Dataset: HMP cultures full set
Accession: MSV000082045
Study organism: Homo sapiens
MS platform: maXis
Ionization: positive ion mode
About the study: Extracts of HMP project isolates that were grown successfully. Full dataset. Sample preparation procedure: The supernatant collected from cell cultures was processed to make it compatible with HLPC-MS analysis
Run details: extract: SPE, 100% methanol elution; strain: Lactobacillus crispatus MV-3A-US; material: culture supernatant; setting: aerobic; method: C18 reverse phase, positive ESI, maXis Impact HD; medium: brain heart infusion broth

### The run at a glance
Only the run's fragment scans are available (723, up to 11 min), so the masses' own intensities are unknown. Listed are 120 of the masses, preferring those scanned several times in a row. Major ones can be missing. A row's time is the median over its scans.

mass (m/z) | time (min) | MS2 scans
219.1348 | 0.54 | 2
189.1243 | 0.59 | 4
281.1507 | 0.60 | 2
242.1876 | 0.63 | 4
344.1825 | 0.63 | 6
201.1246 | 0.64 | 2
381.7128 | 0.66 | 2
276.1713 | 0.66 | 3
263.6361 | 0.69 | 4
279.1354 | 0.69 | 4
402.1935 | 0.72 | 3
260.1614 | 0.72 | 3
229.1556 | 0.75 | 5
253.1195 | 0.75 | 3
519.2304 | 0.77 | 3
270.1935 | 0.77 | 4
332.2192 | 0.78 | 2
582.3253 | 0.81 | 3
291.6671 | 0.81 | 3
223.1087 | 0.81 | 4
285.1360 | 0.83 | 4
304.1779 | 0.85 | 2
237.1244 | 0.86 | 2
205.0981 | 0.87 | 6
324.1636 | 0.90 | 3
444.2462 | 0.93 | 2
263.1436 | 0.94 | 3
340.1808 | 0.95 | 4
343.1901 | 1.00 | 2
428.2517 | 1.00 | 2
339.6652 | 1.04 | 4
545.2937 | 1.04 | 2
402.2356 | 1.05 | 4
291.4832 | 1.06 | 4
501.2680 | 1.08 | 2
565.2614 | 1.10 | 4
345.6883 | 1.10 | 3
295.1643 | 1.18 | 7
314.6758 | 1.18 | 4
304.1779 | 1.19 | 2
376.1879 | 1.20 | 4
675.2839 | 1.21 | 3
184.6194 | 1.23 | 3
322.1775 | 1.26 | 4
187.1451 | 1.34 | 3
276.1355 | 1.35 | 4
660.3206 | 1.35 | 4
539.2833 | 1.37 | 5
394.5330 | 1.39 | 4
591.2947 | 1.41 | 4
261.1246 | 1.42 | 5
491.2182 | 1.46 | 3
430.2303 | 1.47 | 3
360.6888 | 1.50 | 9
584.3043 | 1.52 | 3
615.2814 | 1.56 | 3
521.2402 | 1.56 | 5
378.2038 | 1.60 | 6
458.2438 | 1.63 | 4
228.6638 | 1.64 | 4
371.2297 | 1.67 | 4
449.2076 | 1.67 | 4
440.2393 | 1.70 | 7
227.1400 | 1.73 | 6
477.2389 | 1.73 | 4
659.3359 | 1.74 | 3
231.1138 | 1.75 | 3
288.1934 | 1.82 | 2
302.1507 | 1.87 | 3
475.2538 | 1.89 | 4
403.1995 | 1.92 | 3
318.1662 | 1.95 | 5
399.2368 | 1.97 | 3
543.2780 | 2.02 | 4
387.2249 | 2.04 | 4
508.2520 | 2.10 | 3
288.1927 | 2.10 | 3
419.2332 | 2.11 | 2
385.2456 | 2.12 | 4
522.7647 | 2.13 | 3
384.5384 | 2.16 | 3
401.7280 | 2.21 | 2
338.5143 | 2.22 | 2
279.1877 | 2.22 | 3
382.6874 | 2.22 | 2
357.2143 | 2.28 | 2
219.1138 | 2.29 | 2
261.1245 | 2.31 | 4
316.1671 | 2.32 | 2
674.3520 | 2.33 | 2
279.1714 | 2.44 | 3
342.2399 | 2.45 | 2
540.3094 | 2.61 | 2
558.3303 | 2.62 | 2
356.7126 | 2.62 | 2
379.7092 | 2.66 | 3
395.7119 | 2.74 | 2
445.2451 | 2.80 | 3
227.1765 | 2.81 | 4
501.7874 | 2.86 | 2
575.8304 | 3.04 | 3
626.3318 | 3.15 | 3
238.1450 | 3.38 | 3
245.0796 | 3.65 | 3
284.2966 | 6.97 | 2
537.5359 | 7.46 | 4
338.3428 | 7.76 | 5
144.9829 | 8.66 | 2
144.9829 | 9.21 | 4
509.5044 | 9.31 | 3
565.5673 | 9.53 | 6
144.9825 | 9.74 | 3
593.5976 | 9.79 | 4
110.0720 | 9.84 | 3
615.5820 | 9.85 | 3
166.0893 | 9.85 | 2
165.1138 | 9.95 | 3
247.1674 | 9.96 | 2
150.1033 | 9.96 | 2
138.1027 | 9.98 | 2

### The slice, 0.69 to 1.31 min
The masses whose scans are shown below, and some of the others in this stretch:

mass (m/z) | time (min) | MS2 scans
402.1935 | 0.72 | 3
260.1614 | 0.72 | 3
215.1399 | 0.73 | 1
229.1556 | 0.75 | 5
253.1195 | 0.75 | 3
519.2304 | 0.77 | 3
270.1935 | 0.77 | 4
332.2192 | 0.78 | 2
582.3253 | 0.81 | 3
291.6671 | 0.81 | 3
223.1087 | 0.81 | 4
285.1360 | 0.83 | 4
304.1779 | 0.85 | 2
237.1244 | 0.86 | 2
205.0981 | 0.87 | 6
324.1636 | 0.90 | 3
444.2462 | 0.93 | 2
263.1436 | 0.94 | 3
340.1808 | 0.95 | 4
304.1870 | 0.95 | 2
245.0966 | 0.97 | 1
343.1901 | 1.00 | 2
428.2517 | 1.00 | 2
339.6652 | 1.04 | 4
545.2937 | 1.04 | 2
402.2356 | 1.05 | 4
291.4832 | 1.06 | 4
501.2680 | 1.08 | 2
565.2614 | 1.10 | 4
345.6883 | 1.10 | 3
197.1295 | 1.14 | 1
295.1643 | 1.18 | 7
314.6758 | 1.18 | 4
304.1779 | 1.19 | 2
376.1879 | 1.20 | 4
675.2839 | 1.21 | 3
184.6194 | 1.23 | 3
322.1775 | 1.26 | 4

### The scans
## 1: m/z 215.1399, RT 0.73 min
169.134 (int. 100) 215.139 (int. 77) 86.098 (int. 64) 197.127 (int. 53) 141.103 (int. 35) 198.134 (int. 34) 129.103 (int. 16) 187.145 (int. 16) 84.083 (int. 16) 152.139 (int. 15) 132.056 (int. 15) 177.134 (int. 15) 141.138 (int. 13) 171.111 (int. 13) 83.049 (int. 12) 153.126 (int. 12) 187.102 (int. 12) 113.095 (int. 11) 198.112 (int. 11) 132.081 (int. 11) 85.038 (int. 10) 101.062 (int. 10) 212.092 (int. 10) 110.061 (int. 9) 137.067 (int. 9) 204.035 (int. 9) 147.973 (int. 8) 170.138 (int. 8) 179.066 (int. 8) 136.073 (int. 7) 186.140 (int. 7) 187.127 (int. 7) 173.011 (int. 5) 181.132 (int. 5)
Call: Best ion formula, uncertain: C10H19N2O3+.
Peaks: m/z 83.049 C5H7O+ | m/z 86.098 C5H12N+ | m/z 110.061 C6H8NO+ | m/z 113.095 C7H13O+ | m/z 129.103 C6H13N2O+ (loss of C4H6O2) | m/z 132.056 C9H8O+• | m/z 132.081 C9H10N+ | m/z 141.103 C7H13N2O+ (loss of C3H6O2) | m/z 141.138 C8H17N2+ (loss of C2H2O3) | m/z 169.134 C9H17N2O+ (loss of CH2O2) | m/z 187.145 C9H19N2O2+ (loss of CO) | m/z 197.127 C10H17N2O2+ (loss of H2O) | m/z 198.112 C10H16NO3+ (loss of NH3) | m/z 215.139 C10H19N2O3+ (precursor)

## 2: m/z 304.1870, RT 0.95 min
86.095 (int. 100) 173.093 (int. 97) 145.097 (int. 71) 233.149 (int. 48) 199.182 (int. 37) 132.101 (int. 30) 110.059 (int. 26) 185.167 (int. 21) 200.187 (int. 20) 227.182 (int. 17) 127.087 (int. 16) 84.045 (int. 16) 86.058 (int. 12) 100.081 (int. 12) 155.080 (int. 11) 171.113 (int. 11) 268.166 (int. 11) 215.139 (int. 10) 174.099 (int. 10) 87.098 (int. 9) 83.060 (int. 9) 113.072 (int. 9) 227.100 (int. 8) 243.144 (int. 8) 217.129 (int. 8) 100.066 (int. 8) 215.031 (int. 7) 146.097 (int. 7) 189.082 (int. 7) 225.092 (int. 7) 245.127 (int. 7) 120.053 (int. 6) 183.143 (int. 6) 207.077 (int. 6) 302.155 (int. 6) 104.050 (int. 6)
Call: Ion C13H26N3O5+, likely [M+H]+ of C13H25N3O5; structure open.
Peaks: m/z 83.060 C4H7N2+ | m/z 84.045 C4H6NO+ | m/z 86.095 C5H12N+ | m/z 104.050 C7H6N+ | m/z 110.059 C6H8NO+ | m/z 113.072 C5H9N2O+ | m/z 127.087 C6H11N2O+ | m/z 132.101 C6H14NO2+ | m/z 145.097 C6H13N2O2+ | m/z 146.097 C10H12N+ | m/z 171.113 C8H15N2O2+ | m/z 173.093 C7H13N2O3+ | m/z 185.167 C10H21N2O+ | m/z 199.182 C11H23N2O+ | m/z 215.139 C10H19N2O3+ (loss of C3H7NO2) | m/z 233.149 C10H21N2O4+ (loss of C3H5NO) | m/z 268.166 C13H22N3O3+ (loss of 2 H2O)

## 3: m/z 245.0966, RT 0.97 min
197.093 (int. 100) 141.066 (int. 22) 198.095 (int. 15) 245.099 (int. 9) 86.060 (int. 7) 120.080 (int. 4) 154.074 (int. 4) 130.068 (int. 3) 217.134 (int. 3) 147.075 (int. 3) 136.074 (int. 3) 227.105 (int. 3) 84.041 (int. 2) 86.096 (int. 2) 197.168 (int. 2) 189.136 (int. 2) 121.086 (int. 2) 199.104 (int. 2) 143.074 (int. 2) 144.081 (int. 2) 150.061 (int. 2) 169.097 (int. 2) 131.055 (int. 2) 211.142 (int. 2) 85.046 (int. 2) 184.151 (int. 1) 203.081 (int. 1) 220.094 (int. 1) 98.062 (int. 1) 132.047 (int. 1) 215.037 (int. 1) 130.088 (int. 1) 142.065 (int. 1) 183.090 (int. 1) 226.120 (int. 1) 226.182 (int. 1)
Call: Composition C10H17N2O3S+; not identified further. Possibly formed in the source.
Peaks: m/z 86.060 C4H8NO+ | m/z 141.066 C6H9N2O2+ | m/z 197.093 C9H13N2O3+ (loss of CH4S)

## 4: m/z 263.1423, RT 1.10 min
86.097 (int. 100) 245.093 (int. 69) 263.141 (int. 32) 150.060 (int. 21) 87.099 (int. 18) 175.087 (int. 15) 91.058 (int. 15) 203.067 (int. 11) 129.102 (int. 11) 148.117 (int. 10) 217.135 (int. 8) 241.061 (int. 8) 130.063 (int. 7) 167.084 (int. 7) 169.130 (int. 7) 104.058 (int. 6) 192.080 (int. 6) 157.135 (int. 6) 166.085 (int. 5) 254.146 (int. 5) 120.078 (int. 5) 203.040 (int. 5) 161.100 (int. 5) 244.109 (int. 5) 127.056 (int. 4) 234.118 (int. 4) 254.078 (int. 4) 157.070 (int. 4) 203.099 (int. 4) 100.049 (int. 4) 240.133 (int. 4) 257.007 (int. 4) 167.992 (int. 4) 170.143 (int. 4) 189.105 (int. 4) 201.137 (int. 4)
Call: Ion C11H23N2O3S+, likely [M+H]+ of C11H22N2O3S; structure open.

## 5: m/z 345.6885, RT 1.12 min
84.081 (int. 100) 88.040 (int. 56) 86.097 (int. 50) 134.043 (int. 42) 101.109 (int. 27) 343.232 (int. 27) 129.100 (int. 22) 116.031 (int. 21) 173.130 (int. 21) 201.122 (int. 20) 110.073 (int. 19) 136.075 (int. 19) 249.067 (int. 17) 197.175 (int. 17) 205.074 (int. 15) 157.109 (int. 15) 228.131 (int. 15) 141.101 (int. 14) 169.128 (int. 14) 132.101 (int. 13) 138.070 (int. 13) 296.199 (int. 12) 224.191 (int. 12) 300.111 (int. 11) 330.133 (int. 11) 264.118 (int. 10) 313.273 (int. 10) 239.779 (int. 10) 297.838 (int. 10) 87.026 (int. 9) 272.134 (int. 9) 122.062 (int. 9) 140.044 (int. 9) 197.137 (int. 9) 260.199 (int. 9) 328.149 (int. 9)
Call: By mass alone: 88.040 C3H6NO2+, 86.097 C5H12N+, 84.081 C5H10N+. Possible markers: 86.097 (leucine or isoleucine immonium), 84.081 (lysine or pipecolate immonium).

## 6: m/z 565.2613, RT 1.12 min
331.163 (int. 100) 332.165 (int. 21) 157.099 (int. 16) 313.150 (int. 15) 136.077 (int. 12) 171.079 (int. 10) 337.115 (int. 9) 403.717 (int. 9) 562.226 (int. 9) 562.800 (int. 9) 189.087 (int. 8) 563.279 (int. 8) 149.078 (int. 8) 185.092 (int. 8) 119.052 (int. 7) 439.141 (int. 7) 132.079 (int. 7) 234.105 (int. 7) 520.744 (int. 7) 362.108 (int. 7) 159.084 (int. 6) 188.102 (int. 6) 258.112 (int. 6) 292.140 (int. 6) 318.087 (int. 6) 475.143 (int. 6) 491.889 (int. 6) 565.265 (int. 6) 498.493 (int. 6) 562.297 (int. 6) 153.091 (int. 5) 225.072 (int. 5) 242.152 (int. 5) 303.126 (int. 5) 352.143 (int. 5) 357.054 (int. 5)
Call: Ion C25H37N6O9+, likely [M+H]+ of C25H36N6O9; structure open. A better scan would help confirm this.
Chance of each structure for C25H36N6O9 [M+H]+: CC(N)C(=O)NC(Cc1ccc(O)cc1)C(=O)N1CCCC1C(=O)NC(CO)C(=O)NCC(=O)NC(C)C(=O)O (in silico), p=0.09 | CC(NC(=O)CNC(=O)C(CO)NC(=O)C1CCCN1C(=O)C(C)NC(=O)C(N)Cc1ccc(O)cc1)C(=O)O (in silico), p=0.03 | none of these, p=0.88
Peaks: m/z 136.077 C8H10NO+ | m/z 153.091 C9H13O2+ | m/z 157.099 C7H13N2O2+ | m/z 185.092 C8H13N2O3+ | m/z 188.102 C7H14N3O3+ | m/z 189.087 C7H13N2O4+ | m/z 258.112 C15H16NO3+ | m/z 331.163 C13H23N4O6+ | m/z 337.115 C14H17N4O6+ | m/z 565.265 C25H37N6O9+ (precursor)

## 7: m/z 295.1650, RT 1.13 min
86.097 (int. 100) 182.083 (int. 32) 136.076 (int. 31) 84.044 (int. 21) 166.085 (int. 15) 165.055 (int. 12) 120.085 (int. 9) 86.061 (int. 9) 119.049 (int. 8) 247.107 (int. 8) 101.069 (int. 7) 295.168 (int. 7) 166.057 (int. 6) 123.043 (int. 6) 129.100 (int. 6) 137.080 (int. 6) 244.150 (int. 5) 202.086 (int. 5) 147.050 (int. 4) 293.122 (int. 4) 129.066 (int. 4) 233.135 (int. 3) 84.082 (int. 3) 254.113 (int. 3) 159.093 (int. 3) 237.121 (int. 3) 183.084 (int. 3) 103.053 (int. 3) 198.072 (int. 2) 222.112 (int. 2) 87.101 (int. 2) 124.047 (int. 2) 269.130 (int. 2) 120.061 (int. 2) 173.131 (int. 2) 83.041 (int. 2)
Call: [M+H]+ of C15H22N2O4; a weak lead is H-Leu-Tyr-OH, CC(C)CC(N)C(=O)NC(Cc1ccc(O)cc1)C(=O)O or something close to it.
Peaks: m/z 84.044 C4H6NO+ | m/z 86.061 C4H8NO+ | m/z 86.097 C5H12N+ | m/z 119.049 C8H7O+ | m/z 136.076 C8H10NO+ | m/z 165.055 C9H9O3+ | m/z 182.083 C12H10N2+• | m/z 202.086 C12H12NO2+ | m/z 247.107 C13H15N2O3+ | m/z 295.168 C15H23N2O4+ (precursor)

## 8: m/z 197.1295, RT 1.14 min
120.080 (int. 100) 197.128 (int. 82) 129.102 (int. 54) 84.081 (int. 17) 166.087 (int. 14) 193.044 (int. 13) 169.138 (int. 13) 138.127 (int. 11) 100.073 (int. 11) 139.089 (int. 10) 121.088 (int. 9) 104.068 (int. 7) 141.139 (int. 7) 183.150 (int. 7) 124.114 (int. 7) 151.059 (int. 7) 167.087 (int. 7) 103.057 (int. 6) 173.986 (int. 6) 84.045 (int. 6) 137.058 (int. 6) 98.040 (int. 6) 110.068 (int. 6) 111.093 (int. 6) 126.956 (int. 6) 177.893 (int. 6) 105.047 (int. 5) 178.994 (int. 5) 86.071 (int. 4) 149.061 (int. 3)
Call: Composition C10H17N2O2+; not identified further. Possibly formed in the source.
Peaks: m/z 84.045 C4H6NO+ | m/z 84.081 C5H10N+ | m/z 111.093 C6H11N2+ (loss of C4H6O2) | m/z 129.102 C6H13N2O+ (loss of C4H4O) | m/z 138.127 C9H16N+ (loss of CHNO2) | m/z 141.139 C8H17N2+ (loss of C2O2) | m/z 166.087 C9H12NO2+ (loss of CH5N) | m/z 197.128 C10H17N2O2+ (precursor)

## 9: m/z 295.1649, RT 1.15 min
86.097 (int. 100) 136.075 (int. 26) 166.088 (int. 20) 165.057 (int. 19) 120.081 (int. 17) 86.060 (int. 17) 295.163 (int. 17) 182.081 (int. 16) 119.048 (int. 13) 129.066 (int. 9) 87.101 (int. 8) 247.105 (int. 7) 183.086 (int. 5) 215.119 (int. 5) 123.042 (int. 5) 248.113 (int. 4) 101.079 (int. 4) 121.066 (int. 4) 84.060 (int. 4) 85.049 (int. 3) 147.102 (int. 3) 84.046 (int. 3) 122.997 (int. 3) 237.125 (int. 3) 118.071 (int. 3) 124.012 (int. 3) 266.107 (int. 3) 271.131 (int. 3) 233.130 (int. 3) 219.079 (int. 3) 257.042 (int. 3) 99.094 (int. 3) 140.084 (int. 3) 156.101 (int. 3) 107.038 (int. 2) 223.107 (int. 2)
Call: [M+H]+ of C15H22N2O4; a weak lead is H-Leu-Tyr-OH, CC(C)CC(N)C(=O)NC(Cc1ccc(O)cc1)C(=O)O or something close to it.
Peaks: m/z 86.060 C4H8NO+ | m/z 86.097 C5H12N+ | m/z 121.066 C8H9O+ | m/z 129.066 C5H9N2O2+ | m/z 136.075 C8H10NO+ | m/z 165.057 C12H7N+• | m/z 166.088 C9H12NO2+ | m/z 182.081 C9H12NO3+ | m/z 215.119 C13H15N2O+ | m/z 295.163 C15H23N2O4+ (precursor)

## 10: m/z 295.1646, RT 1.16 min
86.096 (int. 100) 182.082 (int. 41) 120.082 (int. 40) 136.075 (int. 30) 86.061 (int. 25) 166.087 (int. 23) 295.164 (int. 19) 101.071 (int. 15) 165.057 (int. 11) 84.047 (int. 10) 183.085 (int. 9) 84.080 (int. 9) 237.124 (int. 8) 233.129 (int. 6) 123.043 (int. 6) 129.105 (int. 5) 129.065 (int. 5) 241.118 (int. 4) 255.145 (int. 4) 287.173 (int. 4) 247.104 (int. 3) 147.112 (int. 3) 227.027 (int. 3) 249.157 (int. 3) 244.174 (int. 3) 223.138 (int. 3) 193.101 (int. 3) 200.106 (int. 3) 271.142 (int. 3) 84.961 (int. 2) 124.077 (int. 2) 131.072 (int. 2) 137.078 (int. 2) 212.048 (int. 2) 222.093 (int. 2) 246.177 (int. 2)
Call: [M+H]+ of C15H22N2O4; a weak lead is H-Leu-Tyr-OH, CC(C)CC(N)C(=O)NC(Cc1ccc(O)cc1)C(=O)O or something close to it. Class: Carboxylic acids and derivatives.
Peaks: m/z 84.080 C5H10N+ | m/z 86.061 C4H8NO+ | m/z 86.096 C5H12N+ | m/z 101.071 C4H9N2O+ | m/z 129.065 C5H9N2O2+ | m/z 136.075 C8H10NO+ | m/z 165.057 C12H7N+• | m/z 166.087 C9H12NO2+ | m/z 182.082 C9H12NO3+ | m/z 233.129 C13H17N2O2+ (loss of C2H6O2) | m/z 237.124 C12H17N2O3+ (loss of C3H6O) | m/z 241.118 C11H17N2O4+ (loss of C4H6) | m/z 295.164 C15H23N2O4+ (precursor)

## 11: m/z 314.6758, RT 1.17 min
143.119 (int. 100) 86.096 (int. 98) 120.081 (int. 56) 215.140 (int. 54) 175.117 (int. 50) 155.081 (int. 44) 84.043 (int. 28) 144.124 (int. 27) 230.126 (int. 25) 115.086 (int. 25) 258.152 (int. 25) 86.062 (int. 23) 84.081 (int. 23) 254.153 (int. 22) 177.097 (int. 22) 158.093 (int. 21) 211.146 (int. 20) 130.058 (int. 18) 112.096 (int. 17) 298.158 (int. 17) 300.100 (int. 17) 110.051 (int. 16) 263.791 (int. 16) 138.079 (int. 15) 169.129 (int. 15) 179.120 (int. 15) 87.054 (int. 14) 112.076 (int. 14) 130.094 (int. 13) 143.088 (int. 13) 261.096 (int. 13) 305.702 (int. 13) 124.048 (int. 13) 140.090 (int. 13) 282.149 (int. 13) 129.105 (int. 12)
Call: By mass alone: 87.054 C3H7N2O+, 86.096 C5H12N+, 84.081 C5H10N+. Possible markers: 86.096 (leucine or isoleucine immonium), 84.081 (lysine or pipecolate immonium).

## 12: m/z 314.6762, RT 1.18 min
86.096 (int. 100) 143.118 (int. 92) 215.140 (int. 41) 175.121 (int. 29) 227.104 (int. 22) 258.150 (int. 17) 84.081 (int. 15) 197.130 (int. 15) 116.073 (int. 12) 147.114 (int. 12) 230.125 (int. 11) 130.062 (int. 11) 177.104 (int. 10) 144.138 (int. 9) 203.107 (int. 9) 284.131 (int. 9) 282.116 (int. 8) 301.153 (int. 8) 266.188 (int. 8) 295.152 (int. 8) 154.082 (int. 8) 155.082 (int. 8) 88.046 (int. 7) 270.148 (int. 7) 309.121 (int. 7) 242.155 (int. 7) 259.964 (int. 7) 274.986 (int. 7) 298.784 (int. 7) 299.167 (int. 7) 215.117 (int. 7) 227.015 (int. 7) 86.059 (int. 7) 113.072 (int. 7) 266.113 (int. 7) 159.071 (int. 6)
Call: By mass alone: 113.072 C5H9N2O+, 86.096 C5H12N+, 84.081 C5H10N+. Possible markers: 86.096 (leucine or isoleucine immonium), 84.081 (lysine or pipecolate immonium).

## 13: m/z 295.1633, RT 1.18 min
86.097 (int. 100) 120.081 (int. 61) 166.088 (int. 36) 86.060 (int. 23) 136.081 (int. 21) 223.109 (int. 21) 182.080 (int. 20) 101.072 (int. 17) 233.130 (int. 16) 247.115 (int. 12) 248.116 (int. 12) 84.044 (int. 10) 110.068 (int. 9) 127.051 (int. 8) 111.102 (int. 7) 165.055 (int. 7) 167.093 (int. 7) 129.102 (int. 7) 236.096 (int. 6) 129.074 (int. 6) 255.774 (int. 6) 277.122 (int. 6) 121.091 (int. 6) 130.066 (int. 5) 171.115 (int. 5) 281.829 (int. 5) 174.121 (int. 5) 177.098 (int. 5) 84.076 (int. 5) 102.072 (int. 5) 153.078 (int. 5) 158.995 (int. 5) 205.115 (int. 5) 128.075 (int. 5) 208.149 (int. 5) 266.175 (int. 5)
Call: [M+H]+ of C15H22N2O4; a weak lead is H-Tyr-Leu-OH, CC(C)CC(NC(=O)C(N)Cc1ccc(O)cc1)C(=O)O or something close to it. Class: Carboxylic acids and derivatives. A better scan would help confirm this.
Chance of each structure for C15H22N2O4 [M+H]+: H-Tyr-Leu-OH, CC(C)CC(NC(=O)C(N)Cc1ccc(O)cc1)C(=O)O, p=0.13 | H-Tyr-Ile-OH, CCC(C)C(NC(=O)C(N)Cc1ccc(O)cc1)C(=O)O, p=0.07 | none of these, p=0.80
Peaks: m/z 84.044 C4H6NO+ | m/z 86.060 C4H8NO+ | m/z 86.097 C5H12N+ | m/z 101.072 C4H9N2O+ | m/z 127.051 C5H7N2O2+ | m/z 129.102 C6H13N2O+ | m/z 130.066 C9H8N+ | m/z 165.055 C9H9O3+ | m/z 182.080 C9H12NO3+ | m/z 223.109 C11H15N2O3+ (loss of C4H8O) | m/z 233.130 C13H17N2O2+ (loss of C2H6O2) | m/z 248.116 C13H16N2O3+•

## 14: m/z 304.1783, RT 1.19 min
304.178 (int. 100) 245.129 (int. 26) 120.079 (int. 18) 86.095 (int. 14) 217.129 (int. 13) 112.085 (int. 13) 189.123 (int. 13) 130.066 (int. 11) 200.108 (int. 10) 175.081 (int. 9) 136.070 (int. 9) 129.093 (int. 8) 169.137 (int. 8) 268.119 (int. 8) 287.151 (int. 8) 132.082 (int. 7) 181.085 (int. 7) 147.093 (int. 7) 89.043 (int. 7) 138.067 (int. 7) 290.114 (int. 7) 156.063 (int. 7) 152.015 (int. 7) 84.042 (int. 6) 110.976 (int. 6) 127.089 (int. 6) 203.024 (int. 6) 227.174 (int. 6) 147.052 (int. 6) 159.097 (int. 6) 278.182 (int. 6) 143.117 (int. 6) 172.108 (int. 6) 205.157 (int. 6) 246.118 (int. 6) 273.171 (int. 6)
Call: Best ion formula, uncertain: C15H22N5O2+. A better scan would help confirm this.

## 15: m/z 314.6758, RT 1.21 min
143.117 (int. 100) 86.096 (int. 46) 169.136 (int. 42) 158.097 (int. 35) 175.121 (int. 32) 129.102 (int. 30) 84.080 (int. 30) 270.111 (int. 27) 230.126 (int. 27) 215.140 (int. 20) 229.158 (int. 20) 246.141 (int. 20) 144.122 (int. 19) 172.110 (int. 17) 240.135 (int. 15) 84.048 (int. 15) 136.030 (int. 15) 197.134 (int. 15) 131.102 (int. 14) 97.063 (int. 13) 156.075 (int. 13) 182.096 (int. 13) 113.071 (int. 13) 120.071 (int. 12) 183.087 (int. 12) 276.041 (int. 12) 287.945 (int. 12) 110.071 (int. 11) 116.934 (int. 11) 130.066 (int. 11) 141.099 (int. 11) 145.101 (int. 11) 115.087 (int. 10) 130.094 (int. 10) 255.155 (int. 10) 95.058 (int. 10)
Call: By mass alone: 86.096 C5H12N+, 84.080 C5H10N+. Possible markers: 86.096 (leucine or isoleucine immonium), 84.080 (lysine or pipecolate immonium).

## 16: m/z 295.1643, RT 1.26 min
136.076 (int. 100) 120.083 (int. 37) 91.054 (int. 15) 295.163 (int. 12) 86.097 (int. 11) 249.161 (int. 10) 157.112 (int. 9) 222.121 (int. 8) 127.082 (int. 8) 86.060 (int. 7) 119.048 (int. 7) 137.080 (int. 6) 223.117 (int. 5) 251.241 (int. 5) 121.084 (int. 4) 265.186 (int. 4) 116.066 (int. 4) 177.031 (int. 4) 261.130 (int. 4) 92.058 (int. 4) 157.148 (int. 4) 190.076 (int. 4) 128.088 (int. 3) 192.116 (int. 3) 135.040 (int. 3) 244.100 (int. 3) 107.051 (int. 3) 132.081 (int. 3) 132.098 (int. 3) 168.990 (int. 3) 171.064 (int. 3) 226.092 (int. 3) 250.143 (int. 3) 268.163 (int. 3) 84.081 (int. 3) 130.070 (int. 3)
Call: [M+H]+ of C15H22N2O4; a weak lead is H-Tyr-Leu-OH, CC(C)CC(NC(=O)C(N)Cc1ccc(O)cc1)C(=O)O or something close to it. A better scan would help confirm this.
Chance of each structure for C15H22N2O4 [M+H]+: H-Tyr-Leu-OH, CC(C)CC(NC(=O)C(N)Cc1ccc(O)cc1)C(=O)O, p=0.09 | H-Tyr-Ile-OH, CCC(C)C(NC(=O)C(N)Cc1ccc(O)cc1)C(=O)O, p=0.08 | CCCCC(NC(=O)C(N)Cc1ccc(O)cc1)C(=O)O, p=0.04 | none of these, p=0.79
Peaks: m/z 86.060 C4H8NO+ | m/z 86.097 C5H12N+ | m/z 91.054 C7H7+ | m/z 136.076 C8H10NO+ | m/z 249.161 C14H21N2O2+ (loss of CH2O2) | m/z 295.163 C15H23N2O4+ (precursor)

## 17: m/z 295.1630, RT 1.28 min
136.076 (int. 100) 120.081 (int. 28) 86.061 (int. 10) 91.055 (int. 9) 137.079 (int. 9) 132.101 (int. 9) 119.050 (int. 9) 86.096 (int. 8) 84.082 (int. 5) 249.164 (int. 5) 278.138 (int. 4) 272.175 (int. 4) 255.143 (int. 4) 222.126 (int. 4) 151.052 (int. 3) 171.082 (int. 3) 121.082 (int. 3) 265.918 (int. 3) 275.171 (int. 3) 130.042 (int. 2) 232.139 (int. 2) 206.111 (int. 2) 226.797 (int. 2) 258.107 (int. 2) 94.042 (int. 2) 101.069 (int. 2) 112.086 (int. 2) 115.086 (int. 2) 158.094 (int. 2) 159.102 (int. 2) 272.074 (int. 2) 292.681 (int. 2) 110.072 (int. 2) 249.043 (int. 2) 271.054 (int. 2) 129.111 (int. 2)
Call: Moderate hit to H-Tyr-Leu-OH, CC(C)CC(NC(=O)C(N)Cc1ccc(O)cc1)C(=O)O; C15H22N2O4 as [M+H]+. The formula is firmer than the structure. The isomer H-Tyr-Ile-OH (CCC(C)C(NC(=O)C(N)Cc1ccc(O)cc1)C(=O)O) fits about as well.
Peaks: m/z 84.082 C5H10N+ | m/z 86.096 C5H12N+ | m/z 91.055 C7H7+ | m/z 119.050 C8H7O+ | m/z 136.076 C8H10NO+ | m/z 278.138 C15H20NO4+ (loss of NH3)

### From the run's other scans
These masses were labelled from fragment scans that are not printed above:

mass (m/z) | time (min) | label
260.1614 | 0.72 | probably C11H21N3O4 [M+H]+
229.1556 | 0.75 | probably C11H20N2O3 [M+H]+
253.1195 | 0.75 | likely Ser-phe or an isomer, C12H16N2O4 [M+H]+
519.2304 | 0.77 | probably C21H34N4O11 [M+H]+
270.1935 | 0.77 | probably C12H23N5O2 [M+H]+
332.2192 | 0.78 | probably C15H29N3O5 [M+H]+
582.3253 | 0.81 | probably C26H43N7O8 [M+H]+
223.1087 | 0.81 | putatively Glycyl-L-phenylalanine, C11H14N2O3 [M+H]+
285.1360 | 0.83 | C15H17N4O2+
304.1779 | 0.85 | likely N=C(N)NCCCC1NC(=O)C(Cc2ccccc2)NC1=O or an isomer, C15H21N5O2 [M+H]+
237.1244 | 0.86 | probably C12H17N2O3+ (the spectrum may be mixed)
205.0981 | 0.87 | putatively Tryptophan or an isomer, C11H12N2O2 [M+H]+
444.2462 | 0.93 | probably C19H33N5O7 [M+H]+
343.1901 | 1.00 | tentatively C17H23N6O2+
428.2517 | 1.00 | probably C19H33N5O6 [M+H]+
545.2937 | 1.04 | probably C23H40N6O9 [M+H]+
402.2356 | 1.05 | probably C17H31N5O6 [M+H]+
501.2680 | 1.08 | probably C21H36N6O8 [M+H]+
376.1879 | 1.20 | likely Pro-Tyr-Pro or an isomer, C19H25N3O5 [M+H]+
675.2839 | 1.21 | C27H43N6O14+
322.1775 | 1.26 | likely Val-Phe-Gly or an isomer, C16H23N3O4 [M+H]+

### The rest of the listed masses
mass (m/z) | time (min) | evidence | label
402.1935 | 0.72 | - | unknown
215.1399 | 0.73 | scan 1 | tentatively C10H19N2O3+
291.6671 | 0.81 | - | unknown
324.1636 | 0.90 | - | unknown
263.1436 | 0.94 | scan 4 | probably C11H22N2O3S [M+H]+
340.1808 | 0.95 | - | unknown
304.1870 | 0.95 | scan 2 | probably C13H25N3O5 [M+H]+
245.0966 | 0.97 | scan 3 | C10H17N2O3S+
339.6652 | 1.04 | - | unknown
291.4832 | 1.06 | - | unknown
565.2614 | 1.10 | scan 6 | probably C25H36N6O9 [M+H]+
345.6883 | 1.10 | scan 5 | unknown
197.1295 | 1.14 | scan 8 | C10H17N2O2+
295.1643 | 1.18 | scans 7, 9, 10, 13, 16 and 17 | tentatively H-Leu-Tyr-OH or an isomer, C15H22N2O4 [M+H]+
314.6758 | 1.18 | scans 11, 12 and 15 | unknown
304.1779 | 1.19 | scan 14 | tentatively C15H22N5O2+
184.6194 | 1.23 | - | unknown